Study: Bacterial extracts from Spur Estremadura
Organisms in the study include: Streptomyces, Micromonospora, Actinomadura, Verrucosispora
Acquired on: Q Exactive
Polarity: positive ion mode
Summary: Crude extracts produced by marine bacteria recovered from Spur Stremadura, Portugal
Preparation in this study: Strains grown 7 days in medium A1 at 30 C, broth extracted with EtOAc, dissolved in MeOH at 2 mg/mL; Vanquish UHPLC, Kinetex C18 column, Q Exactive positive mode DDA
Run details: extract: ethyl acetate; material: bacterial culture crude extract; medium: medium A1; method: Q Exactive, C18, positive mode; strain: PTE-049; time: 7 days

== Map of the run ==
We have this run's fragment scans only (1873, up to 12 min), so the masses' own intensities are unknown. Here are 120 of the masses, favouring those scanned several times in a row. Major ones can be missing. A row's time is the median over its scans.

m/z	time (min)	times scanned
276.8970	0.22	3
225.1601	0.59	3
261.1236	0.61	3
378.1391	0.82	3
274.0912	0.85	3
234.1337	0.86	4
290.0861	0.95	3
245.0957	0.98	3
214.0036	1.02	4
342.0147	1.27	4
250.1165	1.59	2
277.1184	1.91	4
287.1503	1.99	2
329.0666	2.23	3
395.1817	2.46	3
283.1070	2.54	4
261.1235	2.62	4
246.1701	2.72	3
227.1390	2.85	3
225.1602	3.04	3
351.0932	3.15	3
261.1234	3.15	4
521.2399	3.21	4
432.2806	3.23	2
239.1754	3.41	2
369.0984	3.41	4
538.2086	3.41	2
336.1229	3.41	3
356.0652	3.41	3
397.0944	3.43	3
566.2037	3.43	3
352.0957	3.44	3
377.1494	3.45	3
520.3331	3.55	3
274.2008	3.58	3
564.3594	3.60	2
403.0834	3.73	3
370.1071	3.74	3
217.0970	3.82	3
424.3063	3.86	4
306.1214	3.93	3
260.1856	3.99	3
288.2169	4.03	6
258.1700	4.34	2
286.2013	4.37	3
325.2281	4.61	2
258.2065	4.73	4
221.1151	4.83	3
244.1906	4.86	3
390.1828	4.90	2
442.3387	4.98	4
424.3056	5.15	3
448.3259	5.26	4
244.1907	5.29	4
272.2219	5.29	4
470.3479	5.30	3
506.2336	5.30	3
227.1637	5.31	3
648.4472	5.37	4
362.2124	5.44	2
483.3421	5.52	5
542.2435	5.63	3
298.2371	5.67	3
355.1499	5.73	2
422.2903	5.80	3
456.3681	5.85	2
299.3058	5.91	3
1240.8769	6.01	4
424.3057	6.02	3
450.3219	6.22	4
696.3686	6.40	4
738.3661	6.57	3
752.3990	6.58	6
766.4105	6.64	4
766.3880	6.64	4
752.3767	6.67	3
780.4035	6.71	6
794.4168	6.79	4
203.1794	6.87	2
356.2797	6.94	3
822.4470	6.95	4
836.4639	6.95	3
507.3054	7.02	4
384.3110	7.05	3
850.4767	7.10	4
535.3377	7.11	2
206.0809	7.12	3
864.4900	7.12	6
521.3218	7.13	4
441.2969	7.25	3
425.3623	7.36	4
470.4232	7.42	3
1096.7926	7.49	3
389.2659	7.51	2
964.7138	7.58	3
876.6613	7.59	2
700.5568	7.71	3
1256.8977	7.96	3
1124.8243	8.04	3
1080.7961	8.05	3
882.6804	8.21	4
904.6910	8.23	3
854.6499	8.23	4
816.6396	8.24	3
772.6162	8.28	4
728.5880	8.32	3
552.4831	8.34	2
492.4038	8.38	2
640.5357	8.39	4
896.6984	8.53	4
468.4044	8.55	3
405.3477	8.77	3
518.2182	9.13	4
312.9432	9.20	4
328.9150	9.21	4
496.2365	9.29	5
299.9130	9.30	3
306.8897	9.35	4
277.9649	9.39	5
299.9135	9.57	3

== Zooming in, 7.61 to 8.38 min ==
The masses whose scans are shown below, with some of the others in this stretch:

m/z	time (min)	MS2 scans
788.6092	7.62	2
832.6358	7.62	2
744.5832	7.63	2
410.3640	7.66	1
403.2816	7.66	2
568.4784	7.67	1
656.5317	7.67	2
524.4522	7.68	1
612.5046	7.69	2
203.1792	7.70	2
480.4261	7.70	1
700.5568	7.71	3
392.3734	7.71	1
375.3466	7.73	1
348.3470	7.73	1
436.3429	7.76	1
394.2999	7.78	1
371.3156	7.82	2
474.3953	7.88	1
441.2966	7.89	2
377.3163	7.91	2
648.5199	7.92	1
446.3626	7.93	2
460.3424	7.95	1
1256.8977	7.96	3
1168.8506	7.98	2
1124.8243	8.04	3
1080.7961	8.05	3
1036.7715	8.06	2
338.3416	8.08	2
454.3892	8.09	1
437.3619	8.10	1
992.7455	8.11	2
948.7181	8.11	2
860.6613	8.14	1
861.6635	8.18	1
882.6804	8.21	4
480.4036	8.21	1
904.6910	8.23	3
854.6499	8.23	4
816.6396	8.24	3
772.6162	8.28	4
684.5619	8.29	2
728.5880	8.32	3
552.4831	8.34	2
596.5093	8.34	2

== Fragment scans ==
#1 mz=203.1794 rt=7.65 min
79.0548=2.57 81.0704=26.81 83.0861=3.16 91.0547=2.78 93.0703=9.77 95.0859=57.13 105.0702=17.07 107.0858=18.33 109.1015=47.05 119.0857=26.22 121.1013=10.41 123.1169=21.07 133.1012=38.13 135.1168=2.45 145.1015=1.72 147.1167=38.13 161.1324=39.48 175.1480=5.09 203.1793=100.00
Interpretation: Composition C15H23+; not identified further. Estimated probability 1.00.
Peak formulas, by exact mass: 203.1793 = precursor; 175.1480 = C13H19+ (C2H4 lost); 161.1324 = C12H17+ (C3H6 lost); 147.1167 = C11H15+ (C4H8 lost); 135.1168 = C10H15+ (C5H8 lost); 133.1012 = C10H13+ (C5H10 lost); 123.1169 = C9H15+ (C6H8 lost); 121.1013 = C9H13+ (C6H10 lost); 119.0857 = C9H11+ (C6H12 lost); 109.1015 = C8H13+ (C7H10 lost); 107.0858 = C8H11+ (C7H12 lost); 105.0702 = C8H9+ (C7H14 lost); 95.0859 = C7H11+ (C8H12 lost); 93.0703 = C7H9+ (C8H14 lost); 91.0547 = C7H7+ (C8H16 lost); 83.0861 = C6H11+ (C9H12 lost); 81.0704 = C6H9+ (C9H14 lost); 79.0548 = C6H7+ (C9H16 lost)

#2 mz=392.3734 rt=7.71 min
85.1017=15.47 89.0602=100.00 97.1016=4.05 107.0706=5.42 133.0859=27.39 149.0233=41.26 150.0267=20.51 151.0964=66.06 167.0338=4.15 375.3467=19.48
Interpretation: [M+NH4]+ of C22H46O4; a weak lead is 2-[2-(2-hexadecoxyethoxy)ethoxy]ethanol, CCCCCCCCCCCCCCCCOCCOCCOCCO or something close to it. Estimated probability 0.70.
Peak formulas, by exact mass: 375.3467 = C22H47O4+ (NH3 lost); 151.0964 = C6H15O4+; 107.0706 = C4H11O3+; 97.1016 = C7H13+; 85.1017 = C6H13+

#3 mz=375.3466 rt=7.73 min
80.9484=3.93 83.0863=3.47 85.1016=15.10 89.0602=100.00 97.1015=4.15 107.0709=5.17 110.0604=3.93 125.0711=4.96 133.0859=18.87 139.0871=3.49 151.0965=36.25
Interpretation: Elutes with scan 2, and together they fit one molecule, C22H46O4, as [M+NH4]+ there and [M+H]+ here. So this ion is probably C22H47O4+.
Peak formulas, by exact mass: 151.0965 = C6H15O4+; 107.0709 = C4H11O3+; 97.1015 = C7H13+; 85.1016 = C6H13+

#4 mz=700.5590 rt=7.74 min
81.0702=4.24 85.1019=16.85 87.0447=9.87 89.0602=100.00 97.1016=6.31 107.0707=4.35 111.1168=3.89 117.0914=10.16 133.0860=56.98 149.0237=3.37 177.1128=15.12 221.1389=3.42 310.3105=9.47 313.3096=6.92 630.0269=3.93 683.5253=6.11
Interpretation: Ion C36H78NO11+, likely [M+NH4]+ of C36H74O11; structure open. Estimated probability 0.96.
Peak formulas, by exact mass: 313.3096 = C20H41O2+; 310.3105 = C20H40NO+; 177.1128 = C8H17O4+; 133.0860 = C6H13O3+; 117.0914 = C6H13O2+; 107.0707 = C4H11O3+; 97.1016 = C7H13+; 89.0602 = C4H9O2+; 87.0447 = C4H7O2+; 85.1019 = C6H13+; 81.0702 = C6H9+
Chance of each structure for C36H74O11 [M+NH4]+: 0.50 CCCCCCCCCCCCCCCCOCCOCCOCCOCCOCCOCCOCCOCCOCCOCCO; 0.50 other

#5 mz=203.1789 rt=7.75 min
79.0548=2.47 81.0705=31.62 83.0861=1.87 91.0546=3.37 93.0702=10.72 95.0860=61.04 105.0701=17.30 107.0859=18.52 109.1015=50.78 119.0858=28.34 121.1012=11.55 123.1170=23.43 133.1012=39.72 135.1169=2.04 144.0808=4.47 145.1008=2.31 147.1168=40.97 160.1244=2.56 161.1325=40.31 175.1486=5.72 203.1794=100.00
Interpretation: Composition C15H23+; not identified further. Estimated probability 1.00.
Peak formulas, by exact mass: 203.1794 = precursor; 175.1486 = C13H19+ (C2H4 lost); 161.1325 = C12H17+ (C3H6 lost); 147.1168 = C11H15+ (C4H8 lost); 133.1012 = C10H13+ (C5H10 lost); 123.1170 = C9H15+ (C6H8 lost); 121.1012 = C9H13+ (C6H10 lost); 119.0858 = C9H11+ (C6H12 lost); 109.1015 = C8H13+ (C7H10 lost); 107.0859 = C8H11+ (C7H12 lost); 105.0701 = C8H9+ (C7H14 lost); 95.0860 = C7H11+ (C8H12 lost); 93.0702 = C7H9+ (C8H14 lost); 91.0546 = C7H7+ (C8H16 lost); 81.0705 = C6H9+ (C9H14 lost); 79.0548 = C6H7+ (C9H16 lost)

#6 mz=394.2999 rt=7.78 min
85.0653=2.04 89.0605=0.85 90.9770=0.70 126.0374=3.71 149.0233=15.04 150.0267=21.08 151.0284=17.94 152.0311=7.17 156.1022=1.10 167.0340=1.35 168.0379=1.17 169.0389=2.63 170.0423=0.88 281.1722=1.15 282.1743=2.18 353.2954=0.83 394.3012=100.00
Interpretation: Low-mass fragments fit 156.1022 C8H14NO2+, 85.0653 C5H9O+. Formula: undetermined. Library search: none.

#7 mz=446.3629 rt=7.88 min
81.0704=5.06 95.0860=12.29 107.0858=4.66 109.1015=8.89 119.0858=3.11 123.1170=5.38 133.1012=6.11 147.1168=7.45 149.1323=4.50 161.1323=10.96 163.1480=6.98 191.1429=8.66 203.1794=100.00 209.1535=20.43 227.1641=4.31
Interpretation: Ion C28H48NO3+, likely [M+NH4]+ of C28H44O3; structure open. Estimated probability 0.95.
Peak formulas, by exact mass: 227.1641 = C13H23O3+; 209.1535 = C13H21O2+; 203.1794 = C15H23+; 191.1429 = C13H19O+; 163.1480 = C12H19+; 161.1323 = C12H17+; 149.1323 = C11H17+; 147.1168 = C11H15+; 133.1012 = C10H13+; 123.1170 = C9H15+; 109.1015 = C8H13+; 107.0858 = C8H11+; 95.0860 = C7H11+; 81.0704 = C6H9+

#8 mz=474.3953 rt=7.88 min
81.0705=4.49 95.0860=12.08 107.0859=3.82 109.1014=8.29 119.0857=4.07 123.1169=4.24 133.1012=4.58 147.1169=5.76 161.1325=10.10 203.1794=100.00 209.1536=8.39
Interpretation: Ion C30H52NO3+, likely [M+NH4]+ of C30H48O3; structure open. Estimated probability 0.82.
Peak formulas, by exact mass: 209.1536 = C13H21O2+; 203.1794 = C15H23+; 161.1325 = C12H17+; 147.1169 = C11H15+; 133.1012 = C10H13+; 123.1169 = C9H15+; 119.0857 = C9H11+; 109.1014 = C8H13+; 95.0860 = C7H11+; 81.0705 = C6H9+

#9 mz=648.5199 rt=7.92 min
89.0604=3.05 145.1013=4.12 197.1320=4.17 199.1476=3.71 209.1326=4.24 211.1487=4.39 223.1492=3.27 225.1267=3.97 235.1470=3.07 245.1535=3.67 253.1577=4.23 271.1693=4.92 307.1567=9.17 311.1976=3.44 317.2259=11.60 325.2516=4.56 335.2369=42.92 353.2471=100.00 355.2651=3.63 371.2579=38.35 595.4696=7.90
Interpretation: Tentative composition C39H70NO6+. Estimated probability 0.57.
Peak formulas, by exact mass: 595.4696 = C39H63O4+ (2 H2O + NH3 lost); 353.2471 = C24H33O2+; 335.2369 = C24H31O+; 325.2516 = C23H33O+; 317.2259 = C24H29+; 271.1693 = C18H23O2+; 253.1577 = C18H21O+; 211.1487 = C16H19+; 209.1326 = C16H17+; 197.1320 = C15H17+; 145.1013 = C11H13+

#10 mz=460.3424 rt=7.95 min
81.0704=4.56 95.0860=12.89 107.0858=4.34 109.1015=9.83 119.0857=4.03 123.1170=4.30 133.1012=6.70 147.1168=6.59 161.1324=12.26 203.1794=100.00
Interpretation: Composition C28H46NO4+; not identified further. Estimated probability 0.99.
Peak formulas, by exact mass: 203.1794 = C15H23+; 161.1324 = C12H17+; 147.1168 = C11H15+; 133.1012 = C10H13+; 123.1170 = C9H15+; 119.0857 = C9H11+; 109.1015 = C8H13+; 107.0858 = C8H11+; 95.0860 = C7H11+; 81.0704 = C6H9+

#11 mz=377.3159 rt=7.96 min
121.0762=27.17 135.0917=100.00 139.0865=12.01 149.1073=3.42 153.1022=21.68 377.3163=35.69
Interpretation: Ion C23H41N2O2+, likely [M+H]+ of C23H40N2O2; structure open. Estimated probability 0.77.
Peak formulas, by exact mass: 377.3163 = precursor; 153.1022 = C8H13N2O+; 139.0865 = C7H11N2O+; 135.0917 = C8H11N2+; 121.0762 = C7H9N2+
Chance of each structure for C23H40N2O2 [M+H]+: 0.18 CCCCCCCCCCCCCCC(=O)OCc1nc(C)c(C)nc1C (in silico); 0.82 other

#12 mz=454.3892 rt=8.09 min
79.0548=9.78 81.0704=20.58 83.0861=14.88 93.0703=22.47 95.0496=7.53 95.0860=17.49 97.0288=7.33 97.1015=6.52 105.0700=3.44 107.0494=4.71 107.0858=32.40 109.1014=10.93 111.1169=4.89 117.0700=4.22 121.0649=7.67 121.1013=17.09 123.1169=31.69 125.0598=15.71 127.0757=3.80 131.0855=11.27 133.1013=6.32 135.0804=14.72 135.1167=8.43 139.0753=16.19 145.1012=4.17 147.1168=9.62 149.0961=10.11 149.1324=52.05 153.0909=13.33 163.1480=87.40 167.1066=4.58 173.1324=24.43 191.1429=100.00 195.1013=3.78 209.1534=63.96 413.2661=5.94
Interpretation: Composition C27H52NO4+; not identified further. Estimated probability 0.99.
Peak formulas, by exact mass: 209.1534 = C13H21O2+; 191.1429 = C13H19O+; 173.1324 = C13H17+; 167.1066 = C10H15O2+; 163.1480 = C12H19+; 153.0909 = C9H13O2+; 149.1324 = C11H17+; 149.0961 = C10H13O+; 147.1168 = C11H15+; 145.1012 = C11H13+; 139.0753 = C8H11O2+; 135.1167 = C10H15+; 135.0804 = C9H11O+; 133.1013 = C10H13+; 131.0855 = C10H11+; 125.0598 = C7H9O2+; 123.1169 = C9H15+; 121.1013 = C9H13+; 121.0649 = C8H9O+; 117.0700 = C9H9+; 111.1169 = C8H15+; 109.1014 = C8H13+; 107.0858 = C8H11+; 107.0494 = C7H7O+; 97.1015 = C7H13+; 97.0288 = C5H5O2+; 95.0860 = C7H11+; 95.0496 = C6H7O+; 93.0703 = C7H9+; 83.0861 = C6H11+; 81.0704 = C6H9+; 79.0548 = C6H7+

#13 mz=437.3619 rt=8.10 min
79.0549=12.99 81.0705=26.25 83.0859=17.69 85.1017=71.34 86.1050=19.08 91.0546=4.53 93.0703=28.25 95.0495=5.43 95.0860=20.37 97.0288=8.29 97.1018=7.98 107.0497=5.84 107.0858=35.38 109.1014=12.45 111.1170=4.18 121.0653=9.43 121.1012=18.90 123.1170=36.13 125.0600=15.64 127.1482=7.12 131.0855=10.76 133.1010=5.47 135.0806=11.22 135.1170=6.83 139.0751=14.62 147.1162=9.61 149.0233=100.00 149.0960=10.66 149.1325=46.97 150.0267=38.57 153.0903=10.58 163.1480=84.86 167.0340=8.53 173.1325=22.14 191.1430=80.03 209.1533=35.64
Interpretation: Tentative composition C27H49O4+. Estimated probability 0.83.
Peak formulas, by exact mass: 209.1533 = C13H21O2+; 191.1430 = C13H19O+; 173.1325 = C13H17+; 163.1480 = C12H19+; 153.0903 = C9H13O2+; 149.1325 = C11H17+; 149.0960 = C10H13O+; 147.1162 = C11H15+; 139.0751 = C8H11O2+; 135.1170 = C10H15+; 135.0806 = C9H11O+; 133.1010 = C10H13+; 131.0855 = C10H11+; 127.1482 = C9H19+; 125.0600 = C7H9O2+; 123.1170 = C9H15+; 121.1012 = C9H13+; 121.0653 = C8H9O+; 111.1170 = C8H15+; 109.1014 = C8H13+; 107.0858 = C8H11+; 107.0497 = C7H7O+; 97.1018 = C7H13+; 97.0288 = C5H5O2+; 95.0860 = C7H11+; 95.0495 = C6H7O+; 93.0703 = C7H9+; 91.0546 = C7H7+; 85.1017 = C6H13+; 83.0859 = C6H11+; 81.0705 = C6H9+; 79.0549 = C6H7+

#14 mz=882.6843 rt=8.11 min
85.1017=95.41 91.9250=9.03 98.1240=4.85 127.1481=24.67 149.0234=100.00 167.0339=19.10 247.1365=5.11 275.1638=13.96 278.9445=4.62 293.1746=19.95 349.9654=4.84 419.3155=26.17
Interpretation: Low-mass fragments fit 127.1481 C9H19+, 85.1017 C6H13+. Formula: undetermined. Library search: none.

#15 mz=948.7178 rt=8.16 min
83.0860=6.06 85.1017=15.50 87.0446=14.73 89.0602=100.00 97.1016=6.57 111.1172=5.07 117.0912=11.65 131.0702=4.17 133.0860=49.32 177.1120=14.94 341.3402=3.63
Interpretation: Ion C48H102NO16+, likely [M+NH4]+ of C48H98O16; structure open. Estimated probability 0.89.
Peak formulas, by exact mass: 177.1120 = C8H17O4+; 133.0860 = C6H13O3+; 131.0702 = C6H11O3+; 117.0912 = C6H13O2+; 111.1172 = C8H15+; 97.1016 = C7H13+; 89.0602 = C4H9O2+; 87.0446 = C4H7O2+; 85.1017 = C6H13+; 83.0860 = C6H11+
Chance of each structure for C48H98O16 [M+NH4]+: 0.48 CCCCCCCCCCCCCCCCCCOCCOCCOCCOCCOCCOCCOCCOCCOCCOCCOCCOCCOCCOCCOCCO; 0.52 other

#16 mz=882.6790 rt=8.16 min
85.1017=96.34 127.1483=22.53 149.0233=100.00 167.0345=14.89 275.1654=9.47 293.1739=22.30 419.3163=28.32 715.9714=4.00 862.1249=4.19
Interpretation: Tentative composition C54H92NO8+. Another ion of the same compound would help confirm this. Estimated probability 0.73.
Peak formulas, by exact mass: 419.3163 = C26H43O4+; 293.1739 = C17H25O4+; 275.1654 = C17H23O3+; 167.0345 = C8H7O4+; 149.0233 = C8H5O3+; 127.1483 = C9H19+; 85.1017 = C6H13+

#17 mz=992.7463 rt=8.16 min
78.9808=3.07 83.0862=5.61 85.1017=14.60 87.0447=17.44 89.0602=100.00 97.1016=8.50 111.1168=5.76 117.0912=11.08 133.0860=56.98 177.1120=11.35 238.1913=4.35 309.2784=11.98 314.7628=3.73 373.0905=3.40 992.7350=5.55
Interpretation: [M+NH4]+ of C50H102O17; a weak lead is CCCCCCCCCCCCCCCCCCOCCOCCOCCOCCOCCOCCOCCOCCOCCOCCOCCOCCOCCOCCOCCOCCO or something close to it. Estimated probability 0.51.
Peak formulas, by exact mass: 992.7350 = precursor; 309.2784 = C20H37O2+; 177.1120 = C8H17O4+; 133.0860 = C6H13O3+; 117.0912 = C6H13O2+; 111.1168 = C8H15+; 97.1016 = C7H13+; 89.0602 = C4H9O2+; 87.0447 = C4H7O2+; 85.1017 = C6H13+; 83.0862 = C6H11+

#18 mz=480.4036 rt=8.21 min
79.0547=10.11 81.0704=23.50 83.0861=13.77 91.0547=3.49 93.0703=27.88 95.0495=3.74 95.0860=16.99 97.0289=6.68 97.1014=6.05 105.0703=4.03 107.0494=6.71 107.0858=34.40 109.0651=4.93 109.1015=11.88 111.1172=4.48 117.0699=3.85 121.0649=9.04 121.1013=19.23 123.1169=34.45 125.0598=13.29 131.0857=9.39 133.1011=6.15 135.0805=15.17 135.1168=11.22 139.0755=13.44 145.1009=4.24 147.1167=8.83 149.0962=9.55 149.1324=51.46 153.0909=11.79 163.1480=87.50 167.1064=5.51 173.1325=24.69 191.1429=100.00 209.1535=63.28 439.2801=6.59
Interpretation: Ion C29H54NO4+, likely [M+NH4]+ of C29H50O4; structure open. Estimated probability 0.95.
Peak formulas, by exact mass: 209.1535 = C13H21O2+; 191.1429 = C13H19O+; 173.1325 = C13H17+; 167.1064 = C10H15O2+; 163.1480 = C12H19+; 153.0909 = C9H13O2+; 149.1324 = C11H17+; 149.0962 = C10H13O+; 147.1167 = C11H15+; 145.1009 = C11H13+; 139.0755 = C8H11O2+; 135.1168 = C10H15+; 135.0805 = C9H11O+; 133.1011 = C10H13+; 131.0857 = C10H11+; 125.0598 = C7H9O2+; 123.1169 = C9H15+; 121.1013 = C9H13+; 121.0649 = C8H9O+; 111.1172 = C8H15+; 109.1015 = C8H13+; 109.0651 = C7H9O+; 107.0858 = C8H11+; 107.0494 = C7H7O+; 105.0703 = C8H9+; 97.1014 = C7H13+; 97.0289 = C5H5O2+; 95.0860 = C7H11+; 93.0703 = C7H9+; 83.0861 = C6H11+; 81.0704 = C6H9+; 79.0547 = C6H7+

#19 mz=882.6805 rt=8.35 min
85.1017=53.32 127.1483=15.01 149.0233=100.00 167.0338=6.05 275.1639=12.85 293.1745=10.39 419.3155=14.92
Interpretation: Ion C54H92NO8+, likely [2M+NH4]+ of C27H44O4; structure open. Another ion of the same compound would help confirm this. Estimated probability 0.78.
Peak formulas, by exact mass: 419.3155 = C26H43O4+; 293.1745 = C17H25O4+; 275.1639 = C17H23O3+; 167.0338 = C8H7O4+; 149.0233 = C8H5O3+; 127.1483 = C9H19+; 85.1017 = C6H13+

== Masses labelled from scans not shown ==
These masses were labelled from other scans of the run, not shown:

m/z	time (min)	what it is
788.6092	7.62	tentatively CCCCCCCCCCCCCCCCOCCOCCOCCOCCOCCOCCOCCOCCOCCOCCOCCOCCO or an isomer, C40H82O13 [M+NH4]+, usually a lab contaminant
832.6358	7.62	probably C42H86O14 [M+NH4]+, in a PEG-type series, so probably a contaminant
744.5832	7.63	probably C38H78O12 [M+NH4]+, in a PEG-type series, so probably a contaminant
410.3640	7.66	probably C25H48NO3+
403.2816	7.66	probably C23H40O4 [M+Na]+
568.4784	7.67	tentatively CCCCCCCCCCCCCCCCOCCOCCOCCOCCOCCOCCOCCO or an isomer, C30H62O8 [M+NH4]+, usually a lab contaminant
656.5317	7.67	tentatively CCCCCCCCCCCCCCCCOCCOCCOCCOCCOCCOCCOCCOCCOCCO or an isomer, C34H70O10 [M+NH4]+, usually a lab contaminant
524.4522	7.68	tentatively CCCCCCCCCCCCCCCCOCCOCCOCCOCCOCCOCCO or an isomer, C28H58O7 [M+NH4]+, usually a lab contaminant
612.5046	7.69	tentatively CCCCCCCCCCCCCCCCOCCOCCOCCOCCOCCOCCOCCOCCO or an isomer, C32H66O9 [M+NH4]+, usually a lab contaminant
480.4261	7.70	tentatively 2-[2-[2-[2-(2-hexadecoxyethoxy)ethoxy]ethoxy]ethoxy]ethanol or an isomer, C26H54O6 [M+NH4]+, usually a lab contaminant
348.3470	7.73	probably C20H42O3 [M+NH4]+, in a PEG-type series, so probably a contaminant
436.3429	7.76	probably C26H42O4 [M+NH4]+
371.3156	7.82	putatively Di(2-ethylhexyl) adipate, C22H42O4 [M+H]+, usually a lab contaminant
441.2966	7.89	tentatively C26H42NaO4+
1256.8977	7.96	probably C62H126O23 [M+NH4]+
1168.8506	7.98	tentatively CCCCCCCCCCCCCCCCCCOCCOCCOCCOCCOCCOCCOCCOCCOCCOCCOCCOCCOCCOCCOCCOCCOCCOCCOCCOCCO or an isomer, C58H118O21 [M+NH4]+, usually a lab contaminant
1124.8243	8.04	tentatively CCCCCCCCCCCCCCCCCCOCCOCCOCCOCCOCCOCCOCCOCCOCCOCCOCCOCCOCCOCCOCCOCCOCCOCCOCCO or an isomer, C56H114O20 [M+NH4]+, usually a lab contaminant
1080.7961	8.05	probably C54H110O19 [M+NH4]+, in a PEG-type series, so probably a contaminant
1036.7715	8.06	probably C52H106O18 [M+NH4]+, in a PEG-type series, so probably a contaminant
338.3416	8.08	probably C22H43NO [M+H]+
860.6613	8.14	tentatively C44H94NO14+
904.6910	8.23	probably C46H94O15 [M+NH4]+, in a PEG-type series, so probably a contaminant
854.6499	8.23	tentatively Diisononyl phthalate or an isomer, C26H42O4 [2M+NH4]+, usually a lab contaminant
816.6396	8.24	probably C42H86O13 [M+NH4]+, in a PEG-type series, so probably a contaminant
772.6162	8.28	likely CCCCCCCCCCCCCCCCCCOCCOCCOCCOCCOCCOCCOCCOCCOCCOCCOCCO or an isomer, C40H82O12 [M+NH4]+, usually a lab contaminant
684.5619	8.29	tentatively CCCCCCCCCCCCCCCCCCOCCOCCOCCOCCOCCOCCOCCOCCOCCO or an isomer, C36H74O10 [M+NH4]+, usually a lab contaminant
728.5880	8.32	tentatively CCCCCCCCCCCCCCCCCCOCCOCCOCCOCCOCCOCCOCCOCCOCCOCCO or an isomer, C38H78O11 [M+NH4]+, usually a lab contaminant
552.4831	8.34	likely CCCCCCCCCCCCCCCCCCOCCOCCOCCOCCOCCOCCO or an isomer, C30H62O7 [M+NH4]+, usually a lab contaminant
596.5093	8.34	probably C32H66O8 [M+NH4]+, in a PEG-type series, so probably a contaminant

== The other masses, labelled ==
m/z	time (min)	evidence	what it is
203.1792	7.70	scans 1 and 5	C15H23+
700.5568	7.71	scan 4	probably C36H74O11 [M+NH4]+, in a PEG-type series, so probably a contaminant
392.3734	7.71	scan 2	tentatively 2-[2-(2-hexadecoxyethoxy)ethoxy]ethanol or an isomer, C22H46O4 [M+NH4]+, usually a lab contaminant
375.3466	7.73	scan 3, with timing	probably [M+H]+ of the molecule that gives 392.3734 (tentatively 2-[2-(2-hexadecoxyethoxy)ethoxy]ethanol or an isomer), usually a lab contaminant
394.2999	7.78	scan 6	unknown
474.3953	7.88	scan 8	probably C30H48O3 [M+NH4]+
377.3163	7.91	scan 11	probably C23H40N2O2 [M+H]+
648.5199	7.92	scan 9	tentatively C39H70NO6+
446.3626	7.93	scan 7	probably C28H44O3 [M+NH4]+
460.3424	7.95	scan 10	C28H46NO4+
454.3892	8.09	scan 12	C27H52NO4+
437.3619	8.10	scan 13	tentatively C27H49O4+
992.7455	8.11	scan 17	tentatively CCCCCCCCCCCCCCCCCCOCCOCCOCCOCCOCCOCCOCCOCCOCCOCCOCCOCCOCCOCCOCCOCCO or an isomer, C50H102O17 [M+NH4]+, usually a lab contaminant
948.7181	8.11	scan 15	probably C48H98O16 [M+NH4]+, in a PEG-type series, so probably a contaminant
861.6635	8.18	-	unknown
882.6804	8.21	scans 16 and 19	probably C27H44O4 [2M+NH4]+
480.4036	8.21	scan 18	probably C29H50O4 [M+NH4]+

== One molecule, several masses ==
- At 7.71 min, 2 masses probably come from one molecule, tentatively 2-[2-(2-hexadecoxyethoxy)ethoxy]ethanol or an isomer (C22H46O4), usually a lab contaminant: 392.3734 [M+NH4]+ and 375.3466 [M+H]+.